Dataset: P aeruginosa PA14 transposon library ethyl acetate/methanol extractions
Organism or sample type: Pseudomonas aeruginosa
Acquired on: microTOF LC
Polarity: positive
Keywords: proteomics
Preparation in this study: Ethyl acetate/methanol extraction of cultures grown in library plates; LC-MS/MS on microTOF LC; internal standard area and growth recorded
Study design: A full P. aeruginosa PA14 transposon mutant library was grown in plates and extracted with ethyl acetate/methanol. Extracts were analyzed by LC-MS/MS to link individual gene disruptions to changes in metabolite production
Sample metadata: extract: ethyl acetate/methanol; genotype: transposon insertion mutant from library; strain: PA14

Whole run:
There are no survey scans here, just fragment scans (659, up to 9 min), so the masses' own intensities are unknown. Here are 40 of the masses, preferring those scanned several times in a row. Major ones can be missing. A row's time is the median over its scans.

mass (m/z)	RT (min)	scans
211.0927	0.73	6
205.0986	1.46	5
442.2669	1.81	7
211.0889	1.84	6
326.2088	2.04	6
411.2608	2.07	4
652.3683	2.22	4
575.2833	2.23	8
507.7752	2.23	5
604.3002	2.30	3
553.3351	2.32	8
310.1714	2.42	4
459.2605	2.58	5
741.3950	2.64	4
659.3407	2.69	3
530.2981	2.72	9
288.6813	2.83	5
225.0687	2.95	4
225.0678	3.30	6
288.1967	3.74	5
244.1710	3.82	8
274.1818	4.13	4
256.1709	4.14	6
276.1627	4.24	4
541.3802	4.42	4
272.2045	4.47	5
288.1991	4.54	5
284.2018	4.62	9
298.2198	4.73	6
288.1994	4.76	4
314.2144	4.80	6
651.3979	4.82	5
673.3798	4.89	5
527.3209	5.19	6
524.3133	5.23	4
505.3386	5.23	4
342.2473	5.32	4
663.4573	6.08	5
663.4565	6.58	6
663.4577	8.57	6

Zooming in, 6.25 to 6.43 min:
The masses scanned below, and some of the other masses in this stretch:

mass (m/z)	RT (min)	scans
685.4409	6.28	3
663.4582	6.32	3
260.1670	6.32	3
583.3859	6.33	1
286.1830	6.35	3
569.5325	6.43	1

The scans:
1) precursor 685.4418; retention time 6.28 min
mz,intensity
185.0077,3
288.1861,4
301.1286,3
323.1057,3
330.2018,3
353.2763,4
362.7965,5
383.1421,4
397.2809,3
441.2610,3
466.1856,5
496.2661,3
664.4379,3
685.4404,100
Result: Composition C42H63NaO4P+; not identified further. This ion alone may not settle the call.

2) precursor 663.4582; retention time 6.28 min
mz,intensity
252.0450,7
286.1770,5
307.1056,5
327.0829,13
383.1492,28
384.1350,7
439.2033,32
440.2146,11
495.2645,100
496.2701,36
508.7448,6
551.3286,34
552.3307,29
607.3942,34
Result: Likely Tris(2,4-di-tert-butylphenyl)phosphate, CC(C)(C)c1ccc(OP(=O)(Oc2ccc(C(C)(C)C)cc2C(C)(C)C)Oc2ccc(C(C)(C)C)cc2C(C)(C)C)c(C(C)(C)C)c1 (C42H63O4P, [M+H]+). Confidence 0.81.
Structure candidates for C42H63O4P [M+H]+, most likely first:
Tris(2,4-di-tert-butylphenyl)phosphate, CC(C)(C)c1ccc(OP(=O)(Oc2ccc(C(C)(C)C)cc2C(C)(C)C)Oc2ccc(C(C)(C)C)cc2C(C)(C)C)c(C(C)(C)C)c1: 0.81
none of these: 0.19
Annotated peaks:
607.3942 = C38H56O4P+ (loss of C4H8)
551.3286 = C34H48O4P+ (loss of C8H16)
495.2645 = C30H40O4P+ (loss of C12H24)
439.2033 = C26H32O4P+

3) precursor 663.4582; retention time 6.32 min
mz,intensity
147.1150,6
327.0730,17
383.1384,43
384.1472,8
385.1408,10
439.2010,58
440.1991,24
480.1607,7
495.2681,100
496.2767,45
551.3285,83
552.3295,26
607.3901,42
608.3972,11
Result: Likely Tris(2,4-di-tert-butylphenyl)phosphate, CC(C)(C)c1ccc(OP(=O)(Oc2ccc(C(C)(C)C)cc2C(C)(C)C)Oc2ccc(C(C)(C)C)cc2C(C)(C)C)c(C(C)(C)C)c1 (C42H63O4P, [M+H]+). Confidence 0.80. Class: Organic phosphoric acids and derivatives.
Structure candidates for C42H63O4P [M+H]+, most likely first:
Tris(2,4-di-tert-butylphenyl)phosphate, CC(C)(C)c1ccc(OP(=O)(Oc2ccc(C(C)(C)C)cc2C(C)(C)C)Oc2ccc(C(C)(C)C)cc2C(C)(C)C)c(C(C)(C)C)c1: 0.80
none of these: 0.20
Annotated peaks:
607.3901 = C38H56O4P+ (loss of C4H8)
551.3285 = C34H48O4P+ (loss of C8H16)
495.2681 = C30H40O4P+ (loss of C12H24)
439.2010 = C26H32O4P+
383.1384 = C22H24O4P+
147.1150 = C11H15+

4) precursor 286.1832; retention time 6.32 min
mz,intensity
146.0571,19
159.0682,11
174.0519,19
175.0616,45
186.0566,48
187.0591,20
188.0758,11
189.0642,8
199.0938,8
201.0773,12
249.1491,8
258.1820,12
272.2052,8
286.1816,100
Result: Ion formula probably C18H24NO2+. This scan alone may not settle the call. Confidence 0.87.
Annotated peaks:
286.1816 = C18H24NO2+ (precursor)
186.0566 = C11H8NO2+ (loss of C7H16)

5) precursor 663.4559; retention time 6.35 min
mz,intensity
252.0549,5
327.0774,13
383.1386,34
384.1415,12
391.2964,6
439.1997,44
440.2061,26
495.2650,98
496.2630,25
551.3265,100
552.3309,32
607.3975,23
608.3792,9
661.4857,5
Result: Likely Tris(2,4-di-tert-butylphenyl)phosphate, CC(C)(C)c1ccc(OP(=O)(Oc2ccc(C(C)(C)C)cc2C(C)(C)C)Oc2ccc(C(C)(C)C)cc2C(C)(C)C)c(C(C)(C)C)c1 (C42H63O4P, [M+H]+). Confidence 0.75.
Structure candidates for C42H63O4P [M+H]+, most likely first:
Tris(2,4-di-tert-butylphenyl)phosphate, CC(C)(C)c1ccc(OP(=O)(Oc2ccc(C(C)(C)C)cc2C(C)(C)C)Oc2ccc(C(C)(C)C)cc2C(C)(C)C)c(C(C)(C)C)c1: 0.75
none of these: 0.25
Annotated peaks:
607.3975 = C38H56O4P+ (loss of C4H8)
551.3265 = C34H48O4P+ (loss of C8H16)
495.2650 = C30H40O4P+ (loss of C12H24)
439.1997 = C26H32O4P+
383.1386 = C22H24O4P+

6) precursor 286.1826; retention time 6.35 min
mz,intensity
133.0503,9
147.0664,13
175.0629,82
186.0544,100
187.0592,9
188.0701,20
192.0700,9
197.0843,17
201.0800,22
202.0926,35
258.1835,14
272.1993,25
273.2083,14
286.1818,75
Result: Ion formula probably C18H24NO2+. This scan alone may not settle the call. Confidence 0.59.
Annotated peaks:
286.1818 = C18H24NO2+ (precursor)
258.1835 = C17H24NO+ (loss of CO)
188.0701 = C11H10NO2+ (loss of C7H14)
186.0544 = C11H8NO2+ (loss of C7H16)

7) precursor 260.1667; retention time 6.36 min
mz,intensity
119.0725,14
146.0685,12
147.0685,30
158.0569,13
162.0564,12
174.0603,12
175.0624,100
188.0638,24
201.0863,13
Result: [M+H]+ of C16H21NO2; best candidate, uncertain: 2-heptyl-3-hydroxy-4(1H)-Quinolone, CCCCCCCc1nc2ccccc2c(O)c1O. Confidence 0.51.
Structure candidates for C16H21NO2 [M+H]+, most likely first:
2-heptyl-3-hydroxy-4(1H)-Quinolone, CCCCCCCc1nc2ccccc2c(O)c1O: 0.51
6-heptyl-1-hydroxyquinolin-4-one, CCCCCCCc1ccc2c(c1)c(=O)ccn2O: 0.03
none of these: 0.46
Annotated peaks:
162.0564 = C9H8NO2+ (loss of C7H14)

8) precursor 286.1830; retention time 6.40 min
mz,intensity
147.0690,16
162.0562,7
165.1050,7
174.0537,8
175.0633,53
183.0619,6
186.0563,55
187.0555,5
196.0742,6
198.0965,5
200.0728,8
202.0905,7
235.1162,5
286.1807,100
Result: Ion formula probably C18H24NO2+. This scan alone may not settle the call. Confidence 0.84.
Structure candidates for C18H23NO2 [M+H]+, most likely first:
1-hydroxy-2-(non-1-en-1-yl)quinolin-4-one, CCCCCCCC=Cc1cc(=O)c2ccccc2n1O: 0.15
none of these: 0.85
Annotated peaks:
286.1807 = C18H24NO2+ (precursor)
200.0728 = C12H10NO2+ (loss of C6H14)
186.0563 = C11H8NO2+ (loss of C7H16)
174.0537 = C10H8NO2+ (loss of C8H16)
162.0562 = C9H8NO2+ (loss of C9H16)

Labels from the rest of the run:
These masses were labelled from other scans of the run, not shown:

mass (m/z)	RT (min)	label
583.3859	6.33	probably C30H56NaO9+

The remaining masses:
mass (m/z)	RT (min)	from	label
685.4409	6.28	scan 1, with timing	probably [M+Na]+ of the molecule that gives 663.4582 (likely Tris(2,4-di-tert-butylphenyl)phosphate), usually a lab contaminant
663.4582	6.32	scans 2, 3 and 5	likely Tris(2,4-di-tert-butylphenyl)phosphate, C42H63O4P [M+H]+, usually a lab contaminant
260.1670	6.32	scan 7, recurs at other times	tentatively 2-heptyl-3-hydroxy-4(1H)-Quinolone, C16H21NO2 [M+H]+ (perhaps background, or a peak's tail)
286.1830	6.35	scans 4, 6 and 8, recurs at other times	tentatively C18H24NO2+ (perhaps background, or a peak's tail)
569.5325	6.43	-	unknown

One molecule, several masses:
- At 6.32 min, 2 masses probably come from one molecule, likely Tris(2,4-di-tert-butylphenyl)phosphate (C42H63O4P), usually a lab contaminant: 663.4582 [M+H]+ and 685.4409 [M+Na]+.